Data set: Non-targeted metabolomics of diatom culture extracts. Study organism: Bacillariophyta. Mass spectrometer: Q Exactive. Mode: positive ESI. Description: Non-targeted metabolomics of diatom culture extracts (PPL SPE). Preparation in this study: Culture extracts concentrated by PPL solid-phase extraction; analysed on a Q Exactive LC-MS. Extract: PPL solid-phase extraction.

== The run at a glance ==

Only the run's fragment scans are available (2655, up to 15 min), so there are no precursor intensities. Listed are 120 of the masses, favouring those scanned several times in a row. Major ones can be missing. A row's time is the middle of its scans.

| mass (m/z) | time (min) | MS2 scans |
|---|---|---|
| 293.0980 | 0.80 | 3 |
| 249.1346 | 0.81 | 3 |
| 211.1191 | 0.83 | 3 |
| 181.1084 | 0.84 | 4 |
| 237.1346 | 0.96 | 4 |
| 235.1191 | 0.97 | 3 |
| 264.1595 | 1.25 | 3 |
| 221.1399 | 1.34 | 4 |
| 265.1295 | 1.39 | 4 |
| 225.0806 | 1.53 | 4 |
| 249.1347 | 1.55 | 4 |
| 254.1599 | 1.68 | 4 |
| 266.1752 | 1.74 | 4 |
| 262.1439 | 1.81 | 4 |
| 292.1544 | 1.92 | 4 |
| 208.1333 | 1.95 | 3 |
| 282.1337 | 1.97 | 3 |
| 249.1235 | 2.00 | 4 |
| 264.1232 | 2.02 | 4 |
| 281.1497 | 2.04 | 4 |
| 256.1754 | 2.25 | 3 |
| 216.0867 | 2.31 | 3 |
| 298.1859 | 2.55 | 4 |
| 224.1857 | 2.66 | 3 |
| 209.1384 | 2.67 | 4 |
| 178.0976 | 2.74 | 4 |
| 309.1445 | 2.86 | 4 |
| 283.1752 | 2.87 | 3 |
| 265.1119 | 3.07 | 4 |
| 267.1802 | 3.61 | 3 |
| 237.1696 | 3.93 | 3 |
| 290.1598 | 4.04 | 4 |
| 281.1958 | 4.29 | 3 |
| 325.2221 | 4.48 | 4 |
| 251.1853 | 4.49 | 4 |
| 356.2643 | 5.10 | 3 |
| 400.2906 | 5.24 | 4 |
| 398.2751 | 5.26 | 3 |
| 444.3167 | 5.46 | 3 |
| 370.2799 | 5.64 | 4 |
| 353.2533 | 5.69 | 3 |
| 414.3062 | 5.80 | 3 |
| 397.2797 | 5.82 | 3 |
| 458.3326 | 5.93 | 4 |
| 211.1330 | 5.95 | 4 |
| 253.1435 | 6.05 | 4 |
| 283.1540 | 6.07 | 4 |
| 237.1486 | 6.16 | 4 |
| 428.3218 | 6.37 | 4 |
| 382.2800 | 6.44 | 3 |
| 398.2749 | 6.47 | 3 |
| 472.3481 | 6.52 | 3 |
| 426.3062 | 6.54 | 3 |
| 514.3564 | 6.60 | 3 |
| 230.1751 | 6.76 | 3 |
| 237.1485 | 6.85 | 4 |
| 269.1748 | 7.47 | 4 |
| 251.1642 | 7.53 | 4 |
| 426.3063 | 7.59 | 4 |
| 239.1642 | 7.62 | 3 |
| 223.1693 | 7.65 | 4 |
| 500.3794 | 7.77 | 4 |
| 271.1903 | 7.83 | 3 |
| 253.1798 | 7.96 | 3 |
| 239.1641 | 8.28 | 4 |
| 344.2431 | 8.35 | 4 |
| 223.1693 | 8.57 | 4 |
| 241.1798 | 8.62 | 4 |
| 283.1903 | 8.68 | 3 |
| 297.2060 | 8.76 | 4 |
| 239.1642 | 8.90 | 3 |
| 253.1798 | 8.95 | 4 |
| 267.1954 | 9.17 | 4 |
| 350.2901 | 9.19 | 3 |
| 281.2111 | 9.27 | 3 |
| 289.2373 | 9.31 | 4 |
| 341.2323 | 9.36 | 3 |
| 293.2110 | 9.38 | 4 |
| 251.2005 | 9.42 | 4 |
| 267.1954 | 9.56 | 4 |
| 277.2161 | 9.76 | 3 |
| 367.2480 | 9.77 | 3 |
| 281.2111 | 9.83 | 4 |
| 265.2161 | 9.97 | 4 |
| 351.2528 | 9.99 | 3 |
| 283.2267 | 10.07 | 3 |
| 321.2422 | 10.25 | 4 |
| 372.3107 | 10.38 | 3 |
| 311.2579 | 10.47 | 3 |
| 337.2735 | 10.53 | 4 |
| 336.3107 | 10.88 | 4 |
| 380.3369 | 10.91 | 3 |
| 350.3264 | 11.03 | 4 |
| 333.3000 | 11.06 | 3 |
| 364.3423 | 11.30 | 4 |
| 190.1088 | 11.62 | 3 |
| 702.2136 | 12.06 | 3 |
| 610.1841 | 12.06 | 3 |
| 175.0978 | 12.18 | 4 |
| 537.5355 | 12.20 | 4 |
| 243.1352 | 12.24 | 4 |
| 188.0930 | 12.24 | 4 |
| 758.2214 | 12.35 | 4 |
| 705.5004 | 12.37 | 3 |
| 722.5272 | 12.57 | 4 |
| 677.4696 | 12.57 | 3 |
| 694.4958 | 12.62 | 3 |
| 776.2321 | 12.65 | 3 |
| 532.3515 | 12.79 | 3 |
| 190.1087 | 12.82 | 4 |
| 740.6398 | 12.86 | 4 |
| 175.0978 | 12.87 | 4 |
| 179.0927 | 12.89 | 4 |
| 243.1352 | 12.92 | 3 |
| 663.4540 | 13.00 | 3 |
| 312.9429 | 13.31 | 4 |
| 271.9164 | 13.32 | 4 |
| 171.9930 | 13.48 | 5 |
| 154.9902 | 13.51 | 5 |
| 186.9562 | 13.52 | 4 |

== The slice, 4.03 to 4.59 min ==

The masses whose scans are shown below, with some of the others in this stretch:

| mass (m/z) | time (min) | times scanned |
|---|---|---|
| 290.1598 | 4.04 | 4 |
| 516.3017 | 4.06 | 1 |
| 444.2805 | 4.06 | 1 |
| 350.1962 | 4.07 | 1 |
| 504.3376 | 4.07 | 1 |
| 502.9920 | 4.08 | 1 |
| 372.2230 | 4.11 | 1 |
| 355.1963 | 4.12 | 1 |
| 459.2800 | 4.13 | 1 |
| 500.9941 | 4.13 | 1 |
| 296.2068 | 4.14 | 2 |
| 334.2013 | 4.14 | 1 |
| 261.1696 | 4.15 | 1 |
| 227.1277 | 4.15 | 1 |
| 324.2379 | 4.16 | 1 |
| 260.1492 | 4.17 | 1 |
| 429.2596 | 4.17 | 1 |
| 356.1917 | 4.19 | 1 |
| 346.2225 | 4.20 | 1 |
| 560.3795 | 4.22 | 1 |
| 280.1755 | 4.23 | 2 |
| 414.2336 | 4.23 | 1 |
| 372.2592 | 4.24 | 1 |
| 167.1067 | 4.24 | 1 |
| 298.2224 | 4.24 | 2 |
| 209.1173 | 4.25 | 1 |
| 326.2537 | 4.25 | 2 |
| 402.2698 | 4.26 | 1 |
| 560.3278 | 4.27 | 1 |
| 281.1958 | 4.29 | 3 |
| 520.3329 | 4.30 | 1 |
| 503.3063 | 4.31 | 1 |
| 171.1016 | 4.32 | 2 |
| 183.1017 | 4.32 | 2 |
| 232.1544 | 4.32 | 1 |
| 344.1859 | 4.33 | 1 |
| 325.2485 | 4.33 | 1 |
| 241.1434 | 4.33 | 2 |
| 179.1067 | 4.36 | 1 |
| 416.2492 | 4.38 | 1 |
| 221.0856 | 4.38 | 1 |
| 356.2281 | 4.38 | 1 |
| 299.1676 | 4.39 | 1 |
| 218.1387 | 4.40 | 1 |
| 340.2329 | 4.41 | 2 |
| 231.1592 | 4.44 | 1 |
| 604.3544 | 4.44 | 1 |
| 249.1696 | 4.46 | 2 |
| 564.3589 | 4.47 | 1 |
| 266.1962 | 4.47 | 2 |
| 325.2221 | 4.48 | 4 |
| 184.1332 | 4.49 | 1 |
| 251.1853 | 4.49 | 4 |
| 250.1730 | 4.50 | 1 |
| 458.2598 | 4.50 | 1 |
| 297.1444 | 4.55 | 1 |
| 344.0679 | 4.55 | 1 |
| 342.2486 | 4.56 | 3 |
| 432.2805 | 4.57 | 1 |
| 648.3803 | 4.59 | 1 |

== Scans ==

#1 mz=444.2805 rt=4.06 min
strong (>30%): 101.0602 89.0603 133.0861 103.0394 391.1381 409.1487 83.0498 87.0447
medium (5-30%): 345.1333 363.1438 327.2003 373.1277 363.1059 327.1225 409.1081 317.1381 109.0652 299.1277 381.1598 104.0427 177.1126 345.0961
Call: Tentative composition C19H42NO10+. Estimated probability 0.55.
Assigned peaks:
- 177.1126 C8H17O4+
- 133.0861 C6H13O3+
- 109.0652 C7H9O+
- 103.0394 C4H7O3+
- 101.0602 C5H9O2+
- 89.0603 C4H9O2+
- 87.0447 C4H7O2+
- 83.0498 C5H7O+

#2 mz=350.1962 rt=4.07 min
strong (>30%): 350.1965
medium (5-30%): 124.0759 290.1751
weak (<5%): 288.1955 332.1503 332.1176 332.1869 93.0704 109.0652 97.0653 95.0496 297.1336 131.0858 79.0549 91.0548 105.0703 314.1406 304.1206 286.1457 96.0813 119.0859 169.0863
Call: Tentative composition C19H28NO5+. Estimated probability 0.86.
Assigned peaks:
- 350.1965 precursor
- 332.1869 C19H26NO4+ (loss of H2O)
- 290.1751 C17H24NO3+ (loss of C2H4O2)
- 288.1955 C18H26NO2+ (loss of CH2O3)
- 169.0863 C9H13O3+ (loss of C10H15NO2)
- 131.0858 C10H11+
- 124.0759 C7H10NO+
- 119.0859 C9H11+
- 109.0652 C7H9O+
- 105.0703 C8H9+
- 97.0653 C6H9O+
- 96.0813 C6H10N+
- 95.0496 C6H7O+
- 93.0704 C7H9+
- 91.0548 C7H7+
- 79.0549 C6H7+

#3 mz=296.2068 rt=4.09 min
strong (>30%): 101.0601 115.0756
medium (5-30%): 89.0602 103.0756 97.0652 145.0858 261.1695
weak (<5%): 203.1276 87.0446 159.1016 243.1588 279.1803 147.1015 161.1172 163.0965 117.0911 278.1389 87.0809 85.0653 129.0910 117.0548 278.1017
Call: Ion C13H30NO6+, likely [M+NH4]+ of C13H26O6; structure open. Estimated probability 0.95.
Assigned peaks:
- 261.1695 C13H25O5+ (loss of H2O + NH3)
- 145.0858 C7H13O3+
- 115.0756 C6H11O2+
- 103.0756 C5H11O2+ (loss of C8H19NO4)
- 101.0601 C5H9O2+
- 97.0652 C6H9O+
- 89.0602 C4H9O2+

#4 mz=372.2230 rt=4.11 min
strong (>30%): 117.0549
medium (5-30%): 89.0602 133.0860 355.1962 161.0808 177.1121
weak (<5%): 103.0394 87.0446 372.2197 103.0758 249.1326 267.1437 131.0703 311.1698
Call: [M+NH4]+ of C15H30O9, probably COC(=O)COCCOCCOCCOCCOCCOCCO. Estimated probability 0.73. Likely class: Carboxylic acids and derivatives.
Assigned peaks:
- 372.2197 precursor
- 355.1962 C15H31O9+ (loss of NH3)
- 177.1121 C8H17O4+ from *CCOCCOCCOCCO
- 161.0808 C7H13O4+
- 133.0860 C6H13O3+ from *CCOCCOCCO
- 117.0549 C5H9O3+
- 89.0602 C4H9O2+ from *CCOCCO
Possible structures for C15H30O9 [M+NH4]+ (probability):
- COC(=O)COCCOCCOCCOCCOCCOCCO (0.73)
- O=C(O)CCOCCOCCOCCOCCOCCOCCO (0.05)
- none of these (0.22)

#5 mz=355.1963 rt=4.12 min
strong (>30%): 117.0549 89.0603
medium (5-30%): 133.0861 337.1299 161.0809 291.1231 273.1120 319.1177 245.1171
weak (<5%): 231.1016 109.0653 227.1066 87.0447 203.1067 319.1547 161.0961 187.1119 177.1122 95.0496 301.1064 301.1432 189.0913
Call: Appears at about the same time as scan 4, and together they fit one molecule, C15H30O9, as [M+NH4]+ there and [M+H]+ here. [M+H]+ of C15H30O9; a weak lead is COC(=O)COCCOCCOCCOCCOCCOCCO or something close to it. Estimated probability 0.51. Likely class: Carboxylic acids and derivatives.
Assigned peaks:
- 161.0809 C7H13O4+ (loss of C8H18O5)
- 133.0861 C6H13O3+
- 117.0549 C5H9O3+
- 89.0603 C4H9O2+
Possible structures for C15H30O9 [M+H]+ (probability):
- COC(=O)COCCOCCOCCOCCOCCOCCO (0.27)
- none of these (0.73)

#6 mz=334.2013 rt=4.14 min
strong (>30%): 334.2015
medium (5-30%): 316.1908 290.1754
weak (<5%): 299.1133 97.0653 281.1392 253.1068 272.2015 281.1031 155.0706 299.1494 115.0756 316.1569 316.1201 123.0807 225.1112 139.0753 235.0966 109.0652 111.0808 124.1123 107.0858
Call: The ion is C19H28NO4+. Estimated probability 0.99.
Assigned peaks:
- 334.2015 precursor
- 316.1908 C19H26NO3+ (loss of H2O)
- 290.1754 C17H24NO3+ (loss of C2H4O)
- 272.2015 C18H26NO+ (loss of CH2O3)
- 235.0966 C13H15O4+ (loss of C6H13N)
- 155.0706 C8H11O3+ (loss of C11H17NO)
- 139.0753 C8H11O2+ (loss of C11H17NO2)
- 124.1123 C8H14N+
- 115.0756 C6H11O2+
- 111.0808 C7H11O+
- 109.0652 C7H9O+
- 107.0858 C8H11+
- 97.0653 C6H9O+
Possible structures for C19H27NO4 [M+H]+ (probability):
- Drotebanol, COc1ccc2c(c1OC)C13CCN(C)C(C2)C1(O)CCC(O)C3 (0.23)
- Methiosetin, CC(O)C1C(=O)C(=C(O)C2C(C)C=CC3CCCCC32)C(=O)N1C (0.07)
- none of these (0.70)

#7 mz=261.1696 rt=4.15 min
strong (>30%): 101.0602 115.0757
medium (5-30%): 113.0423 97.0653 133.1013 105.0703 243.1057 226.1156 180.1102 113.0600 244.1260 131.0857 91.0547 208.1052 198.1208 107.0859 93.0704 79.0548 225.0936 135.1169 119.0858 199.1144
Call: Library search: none. Ranked ion formulas (unconfirmed): C13H25O5+, score 0.52. The first would be C13H24O5 as [M+H]+. Assuming C13H25O5+: fragments: 135.1169 C10H15+, 133.1013 C10H13+, 131.0857 C10H11+, 119.0858 C9H11+, 115.0757 C6H11O2+, 113.0600 C6H9O2+, 107.0859 C8H11+, 105.0703 C8H9+, 101.0602 C5H9O2+, 97.0653 C6H9O+, 93.0704 C7H9+, 91.0547 C7H7+, 79.0548 C6H7+.

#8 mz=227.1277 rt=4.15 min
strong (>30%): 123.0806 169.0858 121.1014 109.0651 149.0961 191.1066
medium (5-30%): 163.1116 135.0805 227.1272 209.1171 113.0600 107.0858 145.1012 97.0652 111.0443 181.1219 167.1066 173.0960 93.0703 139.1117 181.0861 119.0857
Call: The ion is C12H19O4+. Estimated probability 1.00.
Assigned peaks:
- 227.1272 precursor
- 209.1171 C12H17O3+ (loss of H2O)
- 191.1066 C12H15O2+ (loss of 2 H2O)
- 181.1219 C11H17O2+ (loss of CH2O2)
- 181.0861 C10H13O3+ (loss of C2H6O)
- 173.0960 C12H13O+ (loss of 3 H2O)
- 169.0858 C9H13O3+ (loss of C3H6O)
- 167.1066 C10H15O2+ (loss of C2H4O2)
- 163.1116 C11H15O+ (loss of CH2O2 + H2O)
- 149.0961 C10H13O+ (loss of C2H6O3)
- 145.1012 C11H13+
- 139.1117 C9H15O+ (loss of C3H4O3)
- 135.0805 C9H11O+ (loss of C3H8O3)
- 119.0857 C9H11+ (loss of C3H8O4)
- 113.0600 C6H9O2+ (loss of C6H10O2)
- 111.0443 C6H7O2+ (loss of C6H12O2)
- 109.0651 C7H9O+ (loss of C5H10O3)
- 107.0858 C8H11+ (loss of C4H8O4)
- 97.0652 C6H9O+ (loss of C6H10O3)
- 93.0703 C7H9+ (loss of C5H10O4)

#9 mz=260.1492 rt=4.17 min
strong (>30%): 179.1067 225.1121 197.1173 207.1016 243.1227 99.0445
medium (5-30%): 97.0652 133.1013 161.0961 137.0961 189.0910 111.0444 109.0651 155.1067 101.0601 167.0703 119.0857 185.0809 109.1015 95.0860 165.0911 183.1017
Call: The ion is C12H22NO5+. Estimated probability 1.00.
Assigned peaks:
- 243.1227 C12H19O5+ (loss of NH3)
- 225.1121 C12H17O4+ (loss of H2O + NH3)
- 207.1016 C12H15O3+ (loss of 2 H2O + NH3)
- 197.1173 C11H17O3+ (loss of CH5NO2)
- 189.0910 C12H13O2+
- 185.0809 C9H13O4+ (loss of C3H9NO)
- 183.1017 C10H15O3+ (loss of C2H7NO2)
- 179.1067 C11H15O2+
- 167.0703 C9H11O3+
- 165.0911 C10H13O2+
- 161.0961 C11H13O+
- 155.1067 C9H15O2+ (loss of C3H7NO3)
- 137.0961 C9H13O+ (loss of C3H9NO4)
- 133.1013 C10H13+
- 119.0857 C9H11+
- 111.0444 C6H7O2+ (loss of C6H15NO3)
- 109.1015 C8H13+ (loss of C4H9NO5)
- 109.0651 C7H9O+ (loss of C5H13NO4)
- 101.0601 C5H9O2+ (loss of C7H13NO3)
- 99.0445 C5H7O2+ (loss of C7H15NO3)
- 97.0652 C6H9O+ (loss of C6H13NO4)
- 95.0860 C7H11+ (loss of C5H11NO5)

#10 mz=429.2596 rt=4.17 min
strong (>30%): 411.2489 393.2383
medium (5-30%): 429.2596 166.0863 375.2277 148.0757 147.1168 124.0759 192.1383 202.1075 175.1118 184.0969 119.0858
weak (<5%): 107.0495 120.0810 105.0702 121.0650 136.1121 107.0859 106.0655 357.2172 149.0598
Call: Ion C21H37N2O7+, likely [M+H]+ of C21H36N2O7; structure open. Estimated probability 0.98.
Assigned peaks:
- 429.2596 precursor
- 411.2489 C21H35N2O6+ (loss of H2O)
- 393.2383 C21H33N2O5+ (loss of 2 H2O)
- 375.2277 C21H31N2O4+ (loss of 3 H2O)
- 202.1075 C9H16NO4+
- 192.1383 C12H18NO+
- 184.0969 C9H14NO3+
- 175.1118 C12H15O+
- 166.0863 C9H12NO2+
- 148.0757 C9H10NO+
- 147.1168 C11H15+
- 136.1121 C9H14N+
- 124.0759 C7H10NO+
- 121.0650 C8H9O+
- 120.0810 C8H10N+
- 119.0858 C9H11+
- 107.0859 C8H11+
- 107.0495 C7H7O+
- 105.0702 C8H9+

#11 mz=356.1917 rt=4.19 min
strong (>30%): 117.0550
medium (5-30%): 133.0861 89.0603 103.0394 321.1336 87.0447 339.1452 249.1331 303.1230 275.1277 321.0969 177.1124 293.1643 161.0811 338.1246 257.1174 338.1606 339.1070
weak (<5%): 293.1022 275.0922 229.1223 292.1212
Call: Ion C14H30NO9+, likely [M+NH4]+ of C14H26O9; structure open. Estimated probability 0.93. Likely class: Carboxylic acids and derivatives.
Assigned peaks:
- 249.1331 C11H21O6+ (loss of C3H9NO3)
- 177.1124 C8H17O4+ (loss of C6H13NO5)
- 161.0811 C7H13O4+ (loss of C7H17NO5)
- 133.0861 C6H13O3+
- 117.0550 C5H9O3+
- 103.0394 C4H7O3+
- 89.0603 C4H9O2+
- 87.0447 C4H7O2+
Possible structures for C14H26O9 [M+NH4]+ (probability):
- COC(=O)COCCOCCOCCOCCOCC(=O)OC (0.12)
- O=C(O)CCOCCOCCOCCOCCOCCC(=O)O (0.03)
- none of these (0.85)

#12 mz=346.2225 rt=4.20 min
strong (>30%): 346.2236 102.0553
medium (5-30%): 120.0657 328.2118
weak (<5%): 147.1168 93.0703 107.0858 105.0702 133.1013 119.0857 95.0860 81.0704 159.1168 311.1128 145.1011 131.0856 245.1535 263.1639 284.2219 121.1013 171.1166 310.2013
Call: Ion C17H32NO6+, likely [M+H]+ of C17H31NO6; structure open. Estimated probability 0.75.
Assigned peaks:
- 346.2236 precursor
- 328.2118 C17H30NO5+ (loss of H2O)
- 159.1168 C12H15+
- 147.1168 C11H15+
- 145.1011 C11H13+
- 133.1013 C10H13+
- 120.0657 C4H10NO3+
- 119.0857 C9H11+
- 107.0858 C8H11+
- 105.0702 C8H9+
- 102.0553 C4H8NO2+
- 95.0860 C7H11+
- 93.0703 C7H9+
- 81.0704 C6H9+

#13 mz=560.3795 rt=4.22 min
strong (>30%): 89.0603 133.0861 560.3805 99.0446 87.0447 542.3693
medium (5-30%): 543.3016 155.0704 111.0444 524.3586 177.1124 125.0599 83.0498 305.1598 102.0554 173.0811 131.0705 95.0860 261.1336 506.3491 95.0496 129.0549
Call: Tentative composition C29H54NO9+. Estimated probability 0.72.
Assigned peaks:
- 560.3805 precursor
- 542.3693 C29H52NO8+ (loss of H2O)
- 524.3586 C29H50NO7+ (loss of 2 H2O)
- 506.3491 C29H48NO6+ (loss of 3 H2O)
- 305.1598 C14H25O7+
- 261.1336 C12H21O6+
- 177.1124 C8H17O4+
- 173.0811 C8H13O4+
- 155.0704 C8H11O3+
- 133.0861 C6H13O3+
- 131.0705 C6H11O3+
- 129.0549 C6H9O3+
- 125.0599 C7H9O2+
- 111.0444 C6H7O2+
- 102.0554 C4H8NO2+
- 99.0446 C5H7O2+
- 95.0860 C7H11+
- 95.0496 C6H7O+
- 89.0603 C4H9O2+
- 87.0447 C4H7O2+
- 83.0498 C5H7O+

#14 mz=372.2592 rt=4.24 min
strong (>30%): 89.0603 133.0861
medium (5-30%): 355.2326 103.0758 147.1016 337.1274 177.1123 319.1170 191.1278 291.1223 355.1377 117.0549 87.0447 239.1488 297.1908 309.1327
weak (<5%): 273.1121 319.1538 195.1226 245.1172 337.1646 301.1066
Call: Ion C16H38NO8+, likely [M+NH4]+ of C16H34O8; structure open. Estimated probability 0.96. Likely class: Organooxygen compounds.
Assigned peaks:
- 355.2326 C16H35O8+ (loss of NH3)
- 297.1908 C13H29O7+ (loss of C3H9NO)
- 239.1488 C10H23O6+ (loss of C6H15NO2)
- 195.1226 C8H19O5+ (loss of C8H19NO3)
- 191.1278 C9H19O4+
- 177.1123 C8H17O4+
- 147.1016 C7H15O3+
- 133.0861 C6H13O3+
- 117.0549 C5H9O3+
- 103.0758 C5H11O2+
- 89.0603 C4H9O2+
- 87.0447 C4H7O2+
Possible structures for C16H34O8 [M+NH4]+ (probability):
- CC(CO)OCC(C)OCCOCCOCCOCCOCCO (in silico) (0.10)
- CC(O)COC(C)COCCOCCOCCOCCOCCO (in silico) (0.06)
- none of these (0.84)

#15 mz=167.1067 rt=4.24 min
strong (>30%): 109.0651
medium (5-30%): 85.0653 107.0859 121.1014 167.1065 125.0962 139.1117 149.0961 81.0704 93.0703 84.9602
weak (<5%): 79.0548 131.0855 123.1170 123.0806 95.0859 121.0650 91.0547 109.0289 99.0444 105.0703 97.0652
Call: The ion is C10H15O2+. Estimated probability 1.00.
Assigned peaks:
- 167.1065 precursor
- 149.0961 C10H13O+ (loss of H2O)
- 139.1117 C9H15O+ (loss of CO)
- 131.0855 C10H11+ (loss of 2 H2O)
- 125.0962 C8H13O+ (loss of C2H2O)
- 123.1170 C9H15+ (loss of CO2)
- 109.0651 C7H9O+ (loss of C3H6O)
- 107.0859 C8H11+ (loss of C2H4O2)
- 93.0703 C7H9+ (loss of C3H6O2)
- 85.0653 C5H9O+ (loss of C5H6O)
- 81.0704 C6H9+ (loss of C4H6O2)
- 79.0548 C6H7+ (loss of C4H8O2)

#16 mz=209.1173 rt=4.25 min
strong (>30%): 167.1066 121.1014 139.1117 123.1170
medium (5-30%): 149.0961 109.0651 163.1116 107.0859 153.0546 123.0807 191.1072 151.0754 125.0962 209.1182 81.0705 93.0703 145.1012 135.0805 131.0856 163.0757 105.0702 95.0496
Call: The ion is C12H17O3+. Estimated probability 1.00.
Assigned peaks:
- 209.1182 precursor
- 191.1072 C12H15O2+ (loss of H2O)
- 167.1066 C10H15O2+ (loss of C2H2O)
- 163.1116 C11H15O+ (loss of CH2O2)
- 163.0757 C10H11O2+ (loss of C2H6O)
- 153.0546 C8H9O3+ (loss of C4H8)
- 151.0754 C9H11O2+ (loss of C3H6O)
- 149.0961 C10H13O+ (loss of C2H4O2)
- 145.1012 C11H13+ (loss of CH2O2 + H2O)
- 139.1117 C9H15O+ (loss of C3H2O2)
- 135.0805 C9H11O+ (loss of C3H6O2)
- 131.0856 C10H11+ (loss of C2H6O3)
- 125.0962 C8H13O+ (loss of C4H4O2)
- 123.1170 C9H15+ (loss of C3H2O3)
- 109.0651 C7H9O+ (loss of C5H8O2)
- 107.0859 C8H11+ (loss of C4H6O3)
- 105.0702 C8H9+ (loss of C4H8O3)
- 95.0496 C6H7O+ (loss of C6H10O2)
- 93.0703 C7H9+ (loss of C5H8O3)
- 81.0705 C6H9+ (loss of C6H8O3)

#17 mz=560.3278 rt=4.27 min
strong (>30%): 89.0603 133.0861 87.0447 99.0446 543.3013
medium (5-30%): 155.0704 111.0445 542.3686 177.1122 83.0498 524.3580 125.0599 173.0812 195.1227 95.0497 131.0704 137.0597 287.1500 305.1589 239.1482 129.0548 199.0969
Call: Ion C24H50NO13+, likely [M+NH4]+ of C24H46O13; structure open. Estimated probability 0.96.
Assigned peaks:
- 543.3013 C24H47O13+ (loss of NH3)
- 287.1500 C14H23O6+
- 199.0969 C10H15O4+
- 195.1227 C8H19O5+
- 177.1122 C8H17O4+
- 173.0812 C8H13O4+
- 155.0704 C8H11O3+
- 137.0597 C8H9O2+
- 133.0861 C6H13O3+
- 131.0704 C6H11O3+
- 129.0548 C6H9O3+
- 125.0599 C7H9O2+
- 111.0445 C6H7O2+
- 99.0446 C5H7O2+
- 95.0497 C6H7O+
- 89.0603 C4H9O2+
- 87.0447 C4H7O2+
- 83.0498 C5H7O+

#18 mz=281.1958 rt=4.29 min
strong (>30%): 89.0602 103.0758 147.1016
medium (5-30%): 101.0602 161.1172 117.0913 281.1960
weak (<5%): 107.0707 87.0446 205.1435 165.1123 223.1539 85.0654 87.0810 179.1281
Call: The ion is C13H29O6+. Estimated probability 1.00. Likely class: Organooxygen compounds.
Assigned peaks:
- 281.1960 precursor
- 161.1172 C8H17O3+ (loss of C5H12O3)
- 147.1016 C7H15O3+ (loss of C6H14O3)
- 117.0913 C6H13O2+ (loss of C7H16O4)
- 107.0707 C4H11O3+ (loss of C9H18O3)
- 103.0758 C5H11O2+ (loss of C8H18O4)
- 101.0602 C5H9O2+
- 89.0602 C4H9O2+ (loss of C9H20O4)
- 87.0446 C4H7O2+

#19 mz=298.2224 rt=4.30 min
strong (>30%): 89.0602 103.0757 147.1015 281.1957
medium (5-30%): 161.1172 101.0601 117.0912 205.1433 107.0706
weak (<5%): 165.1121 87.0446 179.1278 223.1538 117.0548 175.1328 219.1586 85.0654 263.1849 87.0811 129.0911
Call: Ion C13H32NO6+, likely [M+NH4]+ of C13H28O6; structure open. Estimated probability 0.99.
Assigned peaks:
- 281.1957 C13H29O6+ (loss of NH3)
- 205.1433 C10H21O4+
- 165.1121 C7H17O4+ (loss of C6H15NO2)
- 161.1172 C8H17O3+
- 147.1015 C7H15O3+
- 117.0912 C6H13O2+
- 107.0706 C4H11O3+ (loss of C9H21NO3)
- 103.0757 C5H11O2+
- 101.0601 C5H9O2+
- 89.0602 C4H9O2+
- 87.0446 C4H7O2+
Possible structures for C13H28O6 [M+NH4]+ (probability):
- OCCCOCCCOCCCOCCOCCO (in silico) (0.09)
- OCCCOCC(COCCCO)COCCCO (0.03)
- COCCOCCCOCCOCCOCCOC (in silico) (0.03)
- OCCCOCCCOCCOCCOCCCO (in silico) (0.03)
- none of these (0.82)

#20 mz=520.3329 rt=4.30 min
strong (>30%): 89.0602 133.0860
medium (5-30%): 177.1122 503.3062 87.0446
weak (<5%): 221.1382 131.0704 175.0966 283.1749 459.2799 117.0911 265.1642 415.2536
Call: undecaethylene glycol, C22H46O12, [M+NH4]+, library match (level 2). SMILES OCCOCCOCCOCCOCCOCCOCCOCCOCCOCCOCCO.
Assigned peaks:
- 503.3062 C22H47O12+ (loss of NH3)
- 221.1382 C10H21O5+ from *CCOCCOCCOCCOCCO
- 177.1122 C8H17O4+ from *CCOCCOCCOCCO
- 175.0966 C8H15O4+
- 133.0860 C6H13O3+ from *CCOCCOCCO
- 131.0704 C6H11O3+
- 89.0602 C4H9O2+ from *CCOCCO
- 87.0446 C4H7O2+

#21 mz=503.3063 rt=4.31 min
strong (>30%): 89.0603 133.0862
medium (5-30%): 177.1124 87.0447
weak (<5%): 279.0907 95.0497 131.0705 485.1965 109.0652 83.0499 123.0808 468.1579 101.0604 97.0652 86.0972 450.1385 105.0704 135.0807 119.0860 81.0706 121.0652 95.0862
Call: Appears at about the same time as scan 20, and together they fit one molecule, C22H46O12, as [M+NH4]+ there and [M+H]+ here. Formula C22H46O12, ion [M+H]+. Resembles undecaethylene glycol (OCCOCCOCCOCCOCCOCCOCCOCCOCCOCCOCCO) but not peak for peak; possibly an isomer. Compound class: Organic oxygen compounds > Organooxygen compounds.
Assigned peaks:
- 177.1124 C8H17O4+
- 133.0862 C6H13O3+
- 131.0705 C6H11O3+
- 89.0603 C4H9O2+
- 87.0447 C4H7O2+

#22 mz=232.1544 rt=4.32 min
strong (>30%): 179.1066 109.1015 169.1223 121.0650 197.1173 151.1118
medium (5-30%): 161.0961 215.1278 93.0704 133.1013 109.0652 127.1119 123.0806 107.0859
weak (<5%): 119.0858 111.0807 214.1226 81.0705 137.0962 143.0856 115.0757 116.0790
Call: The ion is C11H22NO4+. Estimated probability 1.00.
Assigned peaks:
- 215.1278 C11H19O4+ (loss of NH3)
- 197.1173 C11H17O3+ (loss of H2O + NH3)
- 179.1066 C11H15O2+ (loss of 2 H2O + NH3)
- 169.1223 C10H17O2+ (loss of CH5NO2)
- 161.0961 C11H13O+
- 151.1118 C10H15O+
- 133.1013 C10H13+
- 127.1119 C8H15O+ (loss of C3H7NO3)
- 121.0650 C8H9O+
- 119.0858 C9H11+
- 109.1015 C8H13+ (loss of C3H9NO4)
- 109.0652 C7H9O+
- 107.0859 C8H11+
- 93.0704 C7H9+

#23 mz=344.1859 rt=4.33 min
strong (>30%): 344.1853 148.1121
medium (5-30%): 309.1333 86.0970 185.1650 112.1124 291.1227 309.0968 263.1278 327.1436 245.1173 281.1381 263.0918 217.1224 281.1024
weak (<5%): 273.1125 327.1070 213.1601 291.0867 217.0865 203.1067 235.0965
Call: Tentative composition C20H26NO4+. Estimated probability 0.85.
Assigned peaks:
- 344.1853 precursor
- 273.1125 C16H17O4+ (loss of C4H9N)
- 263.1278 C15H19O4+ (loss of C5H7N)
- 245.1173 C15H17O3+ (loss of C5H9NO)
- 235.0965 C13H15O4+ (loss of C7H11N)
- 217.1224 C14H17O2+ (loss of C6H9NO2)
- 217.0865 C13H13O3+ (loss of C7H13NO)
- 203.1067 C13H15O2+ (loss of C7H11NO2)
- 148.1121 C10H14N+ (loss of C10H12O4)
- 112.1124 C7H14N+
- 86.0970 C5H12N+

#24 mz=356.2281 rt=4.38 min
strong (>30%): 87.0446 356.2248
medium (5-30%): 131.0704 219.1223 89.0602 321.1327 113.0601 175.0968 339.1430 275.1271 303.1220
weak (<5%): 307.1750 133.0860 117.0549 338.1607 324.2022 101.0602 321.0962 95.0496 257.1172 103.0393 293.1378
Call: Ion C15H34NO8+, likely [M+NH4]+ of C15H30O8; structure open. Estimated probability 0.90.
Assigned peaks:
- 356.2248 precursor
- 307.1750 C14H27O7+
- 175.0968 C8H15O4+
- 133.0860 C6H13O3+
- 131.0704 C6H11O3+
- 117.0549 C5H9O3+
- 113.0601 C6H9O2+
- 89.0602 C4H9O2+
- 87.0446 C4H7O2+

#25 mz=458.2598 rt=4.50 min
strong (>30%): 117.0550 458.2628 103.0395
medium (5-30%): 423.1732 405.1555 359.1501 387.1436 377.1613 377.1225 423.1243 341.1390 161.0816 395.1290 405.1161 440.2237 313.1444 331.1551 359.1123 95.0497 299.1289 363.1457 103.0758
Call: Tentative composition C19H40NO11+. This spectrum alone may not be enough to confirm it. Some main peaks are unassigned, so the spectrum may be mixed.

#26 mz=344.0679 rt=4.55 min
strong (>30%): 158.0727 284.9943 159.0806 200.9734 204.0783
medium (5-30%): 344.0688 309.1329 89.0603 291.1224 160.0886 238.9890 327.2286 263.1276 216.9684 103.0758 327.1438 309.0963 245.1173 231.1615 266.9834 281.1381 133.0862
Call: Likely calcium adduct ion: CaC9H22NO8S+. Estimated probability 0.66.

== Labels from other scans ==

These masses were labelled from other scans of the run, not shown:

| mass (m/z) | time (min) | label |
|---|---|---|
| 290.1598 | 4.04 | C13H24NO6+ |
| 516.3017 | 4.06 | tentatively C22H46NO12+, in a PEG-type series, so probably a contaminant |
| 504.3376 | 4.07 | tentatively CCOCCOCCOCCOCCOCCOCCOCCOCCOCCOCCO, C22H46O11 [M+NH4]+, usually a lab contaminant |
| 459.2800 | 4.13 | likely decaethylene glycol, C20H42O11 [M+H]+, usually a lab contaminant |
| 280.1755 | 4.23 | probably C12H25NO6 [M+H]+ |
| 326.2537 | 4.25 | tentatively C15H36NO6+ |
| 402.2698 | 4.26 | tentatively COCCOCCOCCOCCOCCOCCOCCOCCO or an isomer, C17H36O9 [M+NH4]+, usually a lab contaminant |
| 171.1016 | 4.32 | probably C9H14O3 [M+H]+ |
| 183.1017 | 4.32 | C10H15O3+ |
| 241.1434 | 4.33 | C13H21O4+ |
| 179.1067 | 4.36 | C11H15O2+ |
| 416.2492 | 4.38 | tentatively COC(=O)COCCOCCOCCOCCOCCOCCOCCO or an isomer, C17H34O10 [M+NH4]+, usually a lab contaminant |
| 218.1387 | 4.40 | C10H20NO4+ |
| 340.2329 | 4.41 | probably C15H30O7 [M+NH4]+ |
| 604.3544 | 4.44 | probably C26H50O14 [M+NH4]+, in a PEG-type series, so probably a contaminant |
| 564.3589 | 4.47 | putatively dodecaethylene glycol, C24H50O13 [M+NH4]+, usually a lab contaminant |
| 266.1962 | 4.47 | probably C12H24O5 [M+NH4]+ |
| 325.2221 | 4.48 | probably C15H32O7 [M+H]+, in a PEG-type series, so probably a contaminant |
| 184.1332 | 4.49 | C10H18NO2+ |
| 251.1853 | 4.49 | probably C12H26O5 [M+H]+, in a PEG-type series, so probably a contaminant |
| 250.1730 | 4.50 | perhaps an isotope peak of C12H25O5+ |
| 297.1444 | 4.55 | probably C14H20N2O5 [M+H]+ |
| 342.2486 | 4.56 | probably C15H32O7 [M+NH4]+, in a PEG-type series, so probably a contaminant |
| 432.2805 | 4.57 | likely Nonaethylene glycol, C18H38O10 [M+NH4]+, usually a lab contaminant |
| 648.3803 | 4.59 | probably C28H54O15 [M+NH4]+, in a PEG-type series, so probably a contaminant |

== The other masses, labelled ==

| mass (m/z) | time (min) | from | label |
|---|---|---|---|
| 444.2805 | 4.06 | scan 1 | tentatively C19H42NO10+ |
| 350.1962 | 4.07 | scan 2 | tentatively C19H28NO5+ |
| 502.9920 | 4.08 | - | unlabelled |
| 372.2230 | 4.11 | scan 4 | likely COC(=O)COCCOCCOCCOCCOCCOCCO, C15H30O9 [M+NH4]+, usually a lab contaminant |
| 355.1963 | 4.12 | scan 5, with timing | probably [M+H]+ of the molecule that gives 372.2230 (likely COC(=O)COCCOCCOCCOCCOCCOCCO), usually a lab contaminant |
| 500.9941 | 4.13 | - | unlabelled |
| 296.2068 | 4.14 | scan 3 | probably C13H26O6 [M+NH4]+ |
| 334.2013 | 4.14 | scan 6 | C19H28NO4+ |
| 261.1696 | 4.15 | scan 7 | unlabelled |
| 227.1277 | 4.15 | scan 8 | C12H19O4+ |
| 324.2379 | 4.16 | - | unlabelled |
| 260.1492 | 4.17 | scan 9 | C12H22NO5+ |
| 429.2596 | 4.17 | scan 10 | probably C21H36N2O7 [M+H]+ |
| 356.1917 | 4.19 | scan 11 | probably C14H26O9 [M+NH4]+ |
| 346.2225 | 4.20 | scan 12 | probably C17H31NO6 [M+H]+ |
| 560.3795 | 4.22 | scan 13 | tentatively C29H54NO9+ |
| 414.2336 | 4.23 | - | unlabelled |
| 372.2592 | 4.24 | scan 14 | probably C16H34O8 [M+NH4]+ |
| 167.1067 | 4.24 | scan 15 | C10H15O2+ |
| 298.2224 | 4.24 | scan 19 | probably C13H28O6 [M+NH4]+, in a PEG-type series, so probably a contaminant |
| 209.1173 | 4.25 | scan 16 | C12H17O3+ |
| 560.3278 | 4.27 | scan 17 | probably C24H46O13 [M+NH4]+, in a PEG-type series, so probably a contaminant |
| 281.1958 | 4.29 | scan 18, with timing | probably [M+H]+ of the molecule that gives 298.2224 (C13H28O6), in a PEG-type series, so probably a contaminant |
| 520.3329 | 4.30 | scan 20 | putatively undecaethylene glycol, C22H46O12 [M+NH4]+, usually a lab contaminant |
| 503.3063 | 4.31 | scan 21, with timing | probably [M+H]+ of the molecule that gives 520.3329 (putatively undecaethylene glycol), usually a lab contaminant |
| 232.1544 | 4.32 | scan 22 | C11H22NO4+ |
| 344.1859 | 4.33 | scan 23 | tentatively C20H26NO4+ |
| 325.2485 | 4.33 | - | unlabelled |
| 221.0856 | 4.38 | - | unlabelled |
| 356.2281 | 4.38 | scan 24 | probably C15H30O8 [M+NH4]+ |
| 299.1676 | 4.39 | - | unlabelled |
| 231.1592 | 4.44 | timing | probably [M+H-H2O]+ of the molecule that gives 266.1962 (C12H24O5) |
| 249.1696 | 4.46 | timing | probably [M+H]+ of the molecule that gives 266.1962 (C12H24O5) |
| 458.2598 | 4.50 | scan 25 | tentatively C19H40NO11+ (the spectrum may be mixed) |
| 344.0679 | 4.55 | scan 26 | probably a calcium adduct ion |

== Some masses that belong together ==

- At 4.11 min, 2 masses probably come from one molecule, likely COC(=O)COCCOCCOCCOCCOCCOCCO (C15H30O9), usually a lab contaminant: 372.2230 [M+NH4]+ and 355.1963 [M+H]+.
- At 4.24 min, 2 masses probably come from one molecule, C13H28O6, in a PEG-type series, so probably a contaminant: 298.2224 [M+NH4]+ and 281.1958 [M+H]+.
- At 4.30 min, 2 masses probably come from one molecule, putatively undecaethylene glycol (C22H46O12), usually a lab contaminant: 520.3329 [M+NH4]+ and 503.3063 [M+H]+.
- At 4.47 min, 3 masses probably come from one molecule, C12H24O5: 266.1962 [M+NH4]+, 249.1696 [M+H]+ and 231.1592 [M+H-H2O]+.